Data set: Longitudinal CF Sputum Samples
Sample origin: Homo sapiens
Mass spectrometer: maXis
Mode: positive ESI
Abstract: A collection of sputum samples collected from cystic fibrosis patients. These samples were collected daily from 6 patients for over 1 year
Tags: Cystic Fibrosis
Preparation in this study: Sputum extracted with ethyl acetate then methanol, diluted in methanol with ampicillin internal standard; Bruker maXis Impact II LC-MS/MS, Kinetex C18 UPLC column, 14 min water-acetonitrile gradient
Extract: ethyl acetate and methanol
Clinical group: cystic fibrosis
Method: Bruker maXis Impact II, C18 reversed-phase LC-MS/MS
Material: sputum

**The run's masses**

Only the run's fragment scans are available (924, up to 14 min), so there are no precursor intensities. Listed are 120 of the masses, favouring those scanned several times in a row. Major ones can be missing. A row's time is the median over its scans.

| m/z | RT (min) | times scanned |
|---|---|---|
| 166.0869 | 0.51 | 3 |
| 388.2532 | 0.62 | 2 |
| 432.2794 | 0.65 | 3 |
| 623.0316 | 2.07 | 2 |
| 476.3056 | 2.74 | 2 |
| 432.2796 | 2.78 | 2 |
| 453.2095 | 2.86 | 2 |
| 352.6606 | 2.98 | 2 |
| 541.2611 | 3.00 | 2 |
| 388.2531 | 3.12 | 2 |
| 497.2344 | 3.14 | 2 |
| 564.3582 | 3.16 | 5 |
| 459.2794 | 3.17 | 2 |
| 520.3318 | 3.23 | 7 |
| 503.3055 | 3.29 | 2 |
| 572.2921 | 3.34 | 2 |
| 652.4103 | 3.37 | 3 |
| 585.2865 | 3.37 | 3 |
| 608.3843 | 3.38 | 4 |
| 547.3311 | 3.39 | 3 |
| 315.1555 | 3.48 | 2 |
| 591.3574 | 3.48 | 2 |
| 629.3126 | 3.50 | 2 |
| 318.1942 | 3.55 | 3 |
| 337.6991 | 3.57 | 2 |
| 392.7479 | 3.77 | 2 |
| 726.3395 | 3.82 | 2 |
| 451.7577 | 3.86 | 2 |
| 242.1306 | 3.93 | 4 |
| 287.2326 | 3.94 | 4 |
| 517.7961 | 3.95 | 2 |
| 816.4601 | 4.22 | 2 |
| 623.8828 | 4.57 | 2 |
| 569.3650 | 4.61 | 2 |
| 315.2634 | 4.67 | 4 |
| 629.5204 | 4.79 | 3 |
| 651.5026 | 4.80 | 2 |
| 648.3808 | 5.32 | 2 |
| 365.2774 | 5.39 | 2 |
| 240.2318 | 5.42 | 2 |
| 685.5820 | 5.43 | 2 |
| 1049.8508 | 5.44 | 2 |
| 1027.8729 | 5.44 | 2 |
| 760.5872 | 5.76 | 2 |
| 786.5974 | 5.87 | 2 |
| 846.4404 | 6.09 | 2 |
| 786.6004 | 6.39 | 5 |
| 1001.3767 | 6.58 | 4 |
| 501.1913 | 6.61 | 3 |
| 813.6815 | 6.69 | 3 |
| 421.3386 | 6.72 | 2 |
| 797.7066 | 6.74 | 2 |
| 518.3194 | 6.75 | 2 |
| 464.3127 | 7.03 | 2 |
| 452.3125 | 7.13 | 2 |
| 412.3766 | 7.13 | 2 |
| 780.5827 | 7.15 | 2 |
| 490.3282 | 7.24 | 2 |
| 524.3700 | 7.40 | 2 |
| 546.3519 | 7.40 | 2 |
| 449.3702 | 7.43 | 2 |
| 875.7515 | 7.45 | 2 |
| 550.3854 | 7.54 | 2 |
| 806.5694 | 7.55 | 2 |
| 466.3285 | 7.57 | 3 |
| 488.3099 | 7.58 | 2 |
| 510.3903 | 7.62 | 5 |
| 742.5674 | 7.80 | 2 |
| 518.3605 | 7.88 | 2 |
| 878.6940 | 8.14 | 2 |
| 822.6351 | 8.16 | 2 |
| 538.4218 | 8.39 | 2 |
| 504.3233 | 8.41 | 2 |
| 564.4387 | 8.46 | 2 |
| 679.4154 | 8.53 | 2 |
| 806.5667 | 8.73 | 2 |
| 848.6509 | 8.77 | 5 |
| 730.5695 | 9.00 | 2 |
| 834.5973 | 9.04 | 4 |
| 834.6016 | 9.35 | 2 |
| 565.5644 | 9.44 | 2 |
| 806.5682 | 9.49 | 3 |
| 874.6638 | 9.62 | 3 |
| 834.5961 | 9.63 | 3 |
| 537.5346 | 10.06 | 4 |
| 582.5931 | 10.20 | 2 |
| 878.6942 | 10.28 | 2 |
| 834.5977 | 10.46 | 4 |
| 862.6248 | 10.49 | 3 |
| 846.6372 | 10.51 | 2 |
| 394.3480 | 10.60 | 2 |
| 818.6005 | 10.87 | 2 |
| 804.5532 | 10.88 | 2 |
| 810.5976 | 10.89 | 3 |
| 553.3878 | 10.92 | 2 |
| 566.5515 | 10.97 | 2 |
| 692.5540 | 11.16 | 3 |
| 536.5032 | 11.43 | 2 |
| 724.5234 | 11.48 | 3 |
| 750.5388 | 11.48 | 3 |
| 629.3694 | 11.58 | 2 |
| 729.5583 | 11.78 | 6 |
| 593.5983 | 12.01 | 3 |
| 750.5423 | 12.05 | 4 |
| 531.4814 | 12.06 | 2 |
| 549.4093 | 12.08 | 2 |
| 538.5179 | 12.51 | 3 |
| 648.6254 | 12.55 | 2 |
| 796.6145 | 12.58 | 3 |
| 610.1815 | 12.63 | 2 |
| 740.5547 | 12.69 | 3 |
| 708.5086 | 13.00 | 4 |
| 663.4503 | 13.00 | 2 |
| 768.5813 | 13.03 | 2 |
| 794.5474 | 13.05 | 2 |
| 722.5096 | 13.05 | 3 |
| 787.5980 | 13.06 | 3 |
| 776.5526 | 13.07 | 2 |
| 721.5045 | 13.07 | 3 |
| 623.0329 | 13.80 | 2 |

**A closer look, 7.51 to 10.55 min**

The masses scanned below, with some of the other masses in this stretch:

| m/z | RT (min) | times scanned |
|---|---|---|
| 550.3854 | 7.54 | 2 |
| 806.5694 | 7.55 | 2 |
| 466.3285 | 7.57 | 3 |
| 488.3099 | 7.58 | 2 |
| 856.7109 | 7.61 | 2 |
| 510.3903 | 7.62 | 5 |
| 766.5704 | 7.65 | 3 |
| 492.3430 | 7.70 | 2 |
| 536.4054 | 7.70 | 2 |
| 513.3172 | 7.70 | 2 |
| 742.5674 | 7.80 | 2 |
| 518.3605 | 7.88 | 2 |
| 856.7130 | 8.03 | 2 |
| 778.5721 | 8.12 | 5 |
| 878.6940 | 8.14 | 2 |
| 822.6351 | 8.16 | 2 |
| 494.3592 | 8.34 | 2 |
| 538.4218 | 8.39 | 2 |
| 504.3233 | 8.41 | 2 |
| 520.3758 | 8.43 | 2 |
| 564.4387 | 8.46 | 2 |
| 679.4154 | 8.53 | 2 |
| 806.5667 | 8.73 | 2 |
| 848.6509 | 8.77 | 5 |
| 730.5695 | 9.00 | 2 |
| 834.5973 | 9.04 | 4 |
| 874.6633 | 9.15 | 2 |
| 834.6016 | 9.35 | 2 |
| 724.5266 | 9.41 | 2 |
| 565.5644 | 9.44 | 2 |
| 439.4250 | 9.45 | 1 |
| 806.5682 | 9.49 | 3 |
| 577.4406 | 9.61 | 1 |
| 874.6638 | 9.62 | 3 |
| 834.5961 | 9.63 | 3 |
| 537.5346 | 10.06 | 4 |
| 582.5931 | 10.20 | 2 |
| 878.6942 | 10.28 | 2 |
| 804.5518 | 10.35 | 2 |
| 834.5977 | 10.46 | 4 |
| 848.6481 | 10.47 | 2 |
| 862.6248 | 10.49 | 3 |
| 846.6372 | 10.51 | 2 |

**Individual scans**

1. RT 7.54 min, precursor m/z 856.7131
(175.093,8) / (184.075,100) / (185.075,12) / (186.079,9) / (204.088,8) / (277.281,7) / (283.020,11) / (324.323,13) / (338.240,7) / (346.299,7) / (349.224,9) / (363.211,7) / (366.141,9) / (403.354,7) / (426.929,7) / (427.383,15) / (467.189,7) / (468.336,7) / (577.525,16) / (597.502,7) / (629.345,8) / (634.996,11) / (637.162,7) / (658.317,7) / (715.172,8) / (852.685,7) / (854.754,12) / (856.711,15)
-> C50H99NO7P+; most likely C50H98NO7P as [M+H]+. No structure assigned. Estimated probability 0.74.
Fragment ions:
  597.502 = C36H70O4P+
  856.711 = C50H99NO7P+ precursor

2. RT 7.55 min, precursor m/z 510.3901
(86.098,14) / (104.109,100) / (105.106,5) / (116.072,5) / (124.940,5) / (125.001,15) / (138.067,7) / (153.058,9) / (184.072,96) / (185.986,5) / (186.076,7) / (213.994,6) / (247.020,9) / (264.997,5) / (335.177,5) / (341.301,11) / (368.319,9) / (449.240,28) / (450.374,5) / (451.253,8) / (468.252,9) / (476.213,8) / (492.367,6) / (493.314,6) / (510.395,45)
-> The ion is C26H57NO6P+. This scan alone may not settle the call.

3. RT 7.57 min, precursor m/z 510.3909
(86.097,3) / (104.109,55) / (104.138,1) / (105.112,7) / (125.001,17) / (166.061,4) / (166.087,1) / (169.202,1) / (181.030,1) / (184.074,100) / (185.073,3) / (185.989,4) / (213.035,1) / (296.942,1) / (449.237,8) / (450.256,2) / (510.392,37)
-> C26H57NO6P+; most likely C26H56NO6P as [M+H]+. No structure assigned. This scan alone may not settle the call. Estimated probability 0.92.

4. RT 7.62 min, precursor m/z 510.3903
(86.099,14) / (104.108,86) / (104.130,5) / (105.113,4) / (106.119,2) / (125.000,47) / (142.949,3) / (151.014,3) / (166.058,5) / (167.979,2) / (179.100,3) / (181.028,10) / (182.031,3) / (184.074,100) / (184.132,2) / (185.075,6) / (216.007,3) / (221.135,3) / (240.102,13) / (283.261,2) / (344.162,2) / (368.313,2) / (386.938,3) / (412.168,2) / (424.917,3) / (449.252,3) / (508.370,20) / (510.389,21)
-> Tentatively the lipid LPC O-18:0 (C26H56NO6P, [M+H]+). This scan alone may not settle the call. Estimated probability 0.62.
Fragment ions:
  125.000 = C2H6O4P+
  510.389 = C26H57NO6P+ precursor

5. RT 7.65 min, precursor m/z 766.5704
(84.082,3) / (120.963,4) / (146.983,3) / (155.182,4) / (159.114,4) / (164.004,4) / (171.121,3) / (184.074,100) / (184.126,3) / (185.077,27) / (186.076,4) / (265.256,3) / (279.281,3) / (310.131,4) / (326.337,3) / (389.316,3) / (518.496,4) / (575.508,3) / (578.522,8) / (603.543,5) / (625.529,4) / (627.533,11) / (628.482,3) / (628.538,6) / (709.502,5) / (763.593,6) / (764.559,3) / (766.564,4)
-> Ion formula probably C44H81NO7P+. Estimated probability 0.74. Class: Glycerophospholipids.
Fragment ions:
  625.529 = C38H74O4P+
  627.533 = C41H71O4+

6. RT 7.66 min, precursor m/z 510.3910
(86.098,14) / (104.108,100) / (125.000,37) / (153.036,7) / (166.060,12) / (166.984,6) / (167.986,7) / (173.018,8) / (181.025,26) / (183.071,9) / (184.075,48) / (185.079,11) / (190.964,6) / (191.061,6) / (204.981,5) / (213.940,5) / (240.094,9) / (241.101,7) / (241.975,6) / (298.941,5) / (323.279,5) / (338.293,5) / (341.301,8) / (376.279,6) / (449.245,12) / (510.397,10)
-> The ion is C26H57NO6P+. This scan alone may not settle the call.

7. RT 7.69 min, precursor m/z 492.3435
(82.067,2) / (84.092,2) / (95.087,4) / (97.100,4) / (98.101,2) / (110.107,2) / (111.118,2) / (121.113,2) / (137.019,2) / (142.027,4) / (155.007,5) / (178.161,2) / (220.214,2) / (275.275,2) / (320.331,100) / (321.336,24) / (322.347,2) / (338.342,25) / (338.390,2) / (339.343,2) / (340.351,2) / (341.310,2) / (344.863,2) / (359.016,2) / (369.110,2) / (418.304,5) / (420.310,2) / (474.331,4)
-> Likely the lipid LPE O-20:2 (C25H50NO6P, [M+H]+). Estimated probability 0.86.
Fragment ions:
  320.331 = C22H42N+
  338.342 = C22H44NO+

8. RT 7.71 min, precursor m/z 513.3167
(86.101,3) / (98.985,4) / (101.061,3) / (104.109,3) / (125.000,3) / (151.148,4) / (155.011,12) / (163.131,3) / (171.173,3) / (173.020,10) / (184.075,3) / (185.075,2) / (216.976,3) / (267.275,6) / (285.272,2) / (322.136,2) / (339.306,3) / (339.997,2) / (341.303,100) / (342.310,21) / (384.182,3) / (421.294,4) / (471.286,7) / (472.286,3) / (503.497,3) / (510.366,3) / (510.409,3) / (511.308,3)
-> Tentatively the lipid LPG 18:0 (C24H49O9P, [M+H]+). This scan alone may not settle the call. Estimated probability 0.69.
Fragment ions:
  155.011 = C3H8O5P+
  173.020 = C3H10O6P+
  341.303 = C21H41O3+

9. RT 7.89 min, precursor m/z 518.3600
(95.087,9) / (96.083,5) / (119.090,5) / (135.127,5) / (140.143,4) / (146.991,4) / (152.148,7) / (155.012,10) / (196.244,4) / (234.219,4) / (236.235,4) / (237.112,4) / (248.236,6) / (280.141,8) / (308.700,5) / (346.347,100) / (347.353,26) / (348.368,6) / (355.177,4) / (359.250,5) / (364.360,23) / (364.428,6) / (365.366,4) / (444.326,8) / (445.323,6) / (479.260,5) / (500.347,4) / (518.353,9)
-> Tentatively the lipid LPE O-22:3 (C27H52NO6P, [M+H]+). This scan alone may not settle the call. Estimated probability 0.69.
Fragment ions:
  140.143 = C9H18N+
  248.236 = C17H30N+
  346.347 = C24H44N+

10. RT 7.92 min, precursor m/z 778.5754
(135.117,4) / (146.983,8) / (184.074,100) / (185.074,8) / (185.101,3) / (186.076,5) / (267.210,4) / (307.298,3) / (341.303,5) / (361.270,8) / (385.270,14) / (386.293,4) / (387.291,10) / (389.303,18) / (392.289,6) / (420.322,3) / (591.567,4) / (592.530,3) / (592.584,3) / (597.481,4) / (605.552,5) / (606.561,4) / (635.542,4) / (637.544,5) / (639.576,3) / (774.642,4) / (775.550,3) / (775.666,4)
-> C45H81NO7P+; most likely C45H80NO7P as [M+H]+. No structure assigned. Estimated probability 0.89.
Fragment ions:
  135.117 = C10H15+
  146.983 = C4H4O4P+
  385.270 = C18H42O6P+
  387.291 = C28H37N+•
  606.561 = C42H72NO+
  635.542 = C43H71O3+

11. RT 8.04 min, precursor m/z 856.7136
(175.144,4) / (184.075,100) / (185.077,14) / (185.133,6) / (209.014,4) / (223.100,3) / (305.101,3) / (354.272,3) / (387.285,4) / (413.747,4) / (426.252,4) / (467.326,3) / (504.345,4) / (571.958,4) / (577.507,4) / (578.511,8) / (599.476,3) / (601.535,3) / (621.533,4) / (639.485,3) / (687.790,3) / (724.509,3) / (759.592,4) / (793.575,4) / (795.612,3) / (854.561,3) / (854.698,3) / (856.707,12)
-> Likely the lipid PC O-42:2 (C50H98NO7P, [M+H]+). Estimated probability 0.74.
Fragment ions:
  185.133 = C14H17+
  504.345 = C26H51NO6P+
  578.511 = C36H68NO4+
  856.707 = C50H99NO7P+ precursor

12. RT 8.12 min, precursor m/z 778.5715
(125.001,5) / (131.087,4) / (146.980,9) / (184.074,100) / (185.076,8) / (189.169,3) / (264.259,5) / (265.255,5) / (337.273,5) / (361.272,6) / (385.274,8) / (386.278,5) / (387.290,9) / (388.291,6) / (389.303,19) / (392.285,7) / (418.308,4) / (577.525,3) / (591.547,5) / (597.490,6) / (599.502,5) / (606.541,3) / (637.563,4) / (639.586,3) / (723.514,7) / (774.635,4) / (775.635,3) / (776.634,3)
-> The ion is C45H81NO7P+. This scan alone may not settle the call.

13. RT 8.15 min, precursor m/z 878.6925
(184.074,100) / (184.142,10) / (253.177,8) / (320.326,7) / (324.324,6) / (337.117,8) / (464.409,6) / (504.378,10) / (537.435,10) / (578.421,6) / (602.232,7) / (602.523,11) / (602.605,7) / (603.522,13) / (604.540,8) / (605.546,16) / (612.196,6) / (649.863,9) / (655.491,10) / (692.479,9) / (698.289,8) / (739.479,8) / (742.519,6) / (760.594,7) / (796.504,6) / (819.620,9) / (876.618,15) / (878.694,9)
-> Ion formula probably C52H95NO7P+. What was isolated is the M+2 isotope of that ion. Estimated probability 0.53.

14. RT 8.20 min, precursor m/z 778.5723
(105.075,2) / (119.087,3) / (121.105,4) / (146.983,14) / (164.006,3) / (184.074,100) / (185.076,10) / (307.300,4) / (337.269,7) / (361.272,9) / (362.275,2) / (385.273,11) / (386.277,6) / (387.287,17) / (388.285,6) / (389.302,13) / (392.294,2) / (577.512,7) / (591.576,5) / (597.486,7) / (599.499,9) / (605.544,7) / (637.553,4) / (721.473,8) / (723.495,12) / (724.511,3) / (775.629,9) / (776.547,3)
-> C45H81NO7P+; most likely C45H80NO7P as [M+H]+. No structure assigned. Estimated probability 0.90. Class: Glycerophospholipids. This scan alone may not settle the call.
Fragment ions:
  146.983 = C4H4O4P+
  361.272 = C23H37O3+
  385.273 = C25H37O3+
  388.285 = C24H38NO3+

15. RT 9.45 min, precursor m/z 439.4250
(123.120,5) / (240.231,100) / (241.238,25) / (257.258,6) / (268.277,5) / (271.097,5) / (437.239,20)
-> C27H55N2O2+; most likely C27H54N2O2 as [M+H]+. No structure assigned.

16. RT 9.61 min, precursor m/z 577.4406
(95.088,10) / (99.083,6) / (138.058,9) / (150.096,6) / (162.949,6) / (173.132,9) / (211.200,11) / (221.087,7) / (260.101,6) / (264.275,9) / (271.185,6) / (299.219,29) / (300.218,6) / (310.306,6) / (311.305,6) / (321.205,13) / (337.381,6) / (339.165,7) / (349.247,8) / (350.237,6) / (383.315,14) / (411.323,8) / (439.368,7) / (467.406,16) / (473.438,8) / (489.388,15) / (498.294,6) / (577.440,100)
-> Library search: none. No confident formula. Low-mass fragments fit 173.132 C13H17+.

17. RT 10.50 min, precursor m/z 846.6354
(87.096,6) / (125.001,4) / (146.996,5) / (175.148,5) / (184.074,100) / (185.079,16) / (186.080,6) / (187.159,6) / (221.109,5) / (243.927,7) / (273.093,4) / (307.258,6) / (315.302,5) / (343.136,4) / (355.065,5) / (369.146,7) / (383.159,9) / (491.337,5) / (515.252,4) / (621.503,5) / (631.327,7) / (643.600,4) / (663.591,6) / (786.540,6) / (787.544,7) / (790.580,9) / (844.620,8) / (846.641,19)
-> ether phosphatidylcholine; PC O-42:7; C50H88NO7P; [M+H]+.
Fragment ions:
  125.001 = C2H6O4P+
  175.148 = C13H19+
  369.146 = C18H26O6P+
  643.600 = C43H79O3+
  846.641 = C50H89NO7P+ precursor

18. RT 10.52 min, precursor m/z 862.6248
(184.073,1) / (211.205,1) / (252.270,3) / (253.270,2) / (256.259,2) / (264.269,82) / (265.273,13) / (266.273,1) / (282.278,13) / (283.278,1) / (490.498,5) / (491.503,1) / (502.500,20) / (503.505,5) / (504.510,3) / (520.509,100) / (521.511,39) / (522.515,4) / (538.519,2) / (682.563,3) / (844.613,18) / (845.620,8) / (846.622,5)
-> C46H87NO13, seen as [M+H]+: Hex2Cer 18:1;O2/16:0. Double-bond positions are not determined.
Fragment ions:
  264.269 = C18H34N+
  282.278 = C18H36NO+
  490.498 = C33H64NO+
  520.509 = C34H66NO2+
  538.519 = C34H68NO3+
  682.563 = C40H76NO7+
  844.613 = C46H86NO12+ (loss of H2O)

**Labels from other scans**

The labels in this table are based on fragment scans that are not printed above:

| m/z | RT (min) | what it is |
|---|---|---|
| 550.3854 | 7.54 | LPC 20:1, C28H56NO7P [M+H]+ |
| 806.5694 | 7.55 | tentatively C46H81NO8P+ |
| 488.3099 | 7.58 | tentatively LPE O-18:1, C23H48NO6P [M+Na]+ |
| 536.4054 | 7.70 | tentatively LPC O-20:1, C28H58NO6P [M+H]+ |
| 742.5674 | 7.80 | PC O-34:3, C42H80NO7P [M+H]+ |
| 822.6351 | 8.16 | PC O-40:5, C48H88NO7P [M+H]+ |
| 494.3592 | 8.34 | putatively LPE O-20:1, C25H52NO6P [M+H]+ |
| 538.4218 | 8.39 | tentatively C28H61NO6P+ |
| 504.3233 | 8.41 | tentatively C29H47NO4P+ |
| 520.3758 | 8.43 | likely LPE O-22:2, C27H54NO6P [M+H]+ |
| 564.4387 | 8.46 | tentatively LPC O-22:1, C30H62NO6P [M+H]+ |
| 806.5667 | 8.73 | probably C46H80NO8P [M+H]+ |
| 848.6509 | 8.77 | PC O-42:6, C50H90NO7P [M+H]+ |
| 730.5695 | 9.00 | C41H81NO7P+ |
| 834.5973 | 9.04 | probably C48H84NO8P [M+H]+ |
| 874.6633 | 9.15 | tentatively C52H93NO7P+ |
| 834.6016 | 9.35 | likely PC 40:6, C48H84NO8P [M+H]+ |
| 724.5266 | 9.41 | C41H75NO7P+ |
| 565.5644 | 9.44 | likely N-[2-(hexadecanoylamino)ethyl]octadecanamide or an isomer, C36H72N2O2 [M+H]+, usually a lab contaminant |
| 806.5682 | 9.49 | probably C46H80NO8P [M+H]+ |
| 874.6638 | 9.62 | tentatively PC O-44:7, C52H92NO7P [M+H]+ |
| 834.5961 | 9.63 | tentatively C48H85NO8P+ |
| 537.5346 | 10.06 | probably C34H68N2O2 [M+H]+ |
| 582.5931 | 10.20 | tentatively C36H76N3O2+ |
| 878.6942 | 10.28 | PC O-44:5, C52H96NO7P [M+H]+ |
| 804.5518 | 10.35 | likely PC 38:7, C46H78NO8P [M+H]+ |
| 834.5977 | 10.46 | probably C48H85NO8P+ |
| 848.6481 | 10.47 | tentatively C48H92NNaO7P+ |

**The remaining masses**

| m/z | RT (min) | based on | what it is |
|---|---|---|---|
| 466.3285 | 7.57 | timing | probably [M+H]+ of the molecule that gives 488.3099 (tentatively LPE O-18:1) |
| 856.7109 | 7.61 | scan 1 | probably C50H98NO7P [M+H]+ |
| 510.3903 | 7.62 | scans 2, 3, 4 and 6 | tentatively LPC O-18:0, C26H56NO6P [M+H]+ |
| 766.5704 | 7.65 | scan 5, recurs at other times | tentatively C44H81NO7P+ (perhaps background, or a peak's tail) |
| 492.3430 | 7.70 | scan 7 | likely LPE O-20:2, C25H50NO6P [M+H]+ |
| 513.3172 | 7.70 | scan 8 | tentatively LPG 18:0, C24H49O9P [M+H]+ |
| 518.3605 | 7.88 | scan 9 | tentatively LPE O-22:3, C27H52NO6P [M+H]+ |
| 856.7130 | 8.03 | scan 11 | likely PC O-42:2, C50H98NO7P [M+H]+ |
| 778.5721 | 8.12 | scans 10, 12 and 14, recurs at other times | probably C45H80NO7P [M+H]+ (perhaps background, or a peak's tail) |
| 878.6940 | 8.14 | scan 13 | perhaps an isotope peak of C52H95NO7P+ |
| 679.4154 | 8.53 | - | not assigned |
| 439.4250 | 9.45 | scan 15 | probably C27H54N2O2 [M+H]+ |
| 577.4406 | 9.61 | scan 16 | not assigned |
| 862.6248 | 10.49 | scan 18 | putatively Hex2Cer 18:1;O2/16:0, C46H87NO13 [M+H]+ |
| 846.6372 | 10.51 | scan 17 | PC O-42:7, C50H88NO7P [M+H]+ |

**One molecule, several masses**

- At 7.58 min, 2 masses probably come from one molecule, tentatively LPE O-18:1 (C23H48NO6P): 488.3099 [M+Na]+ and 466.3285 [M+H]+.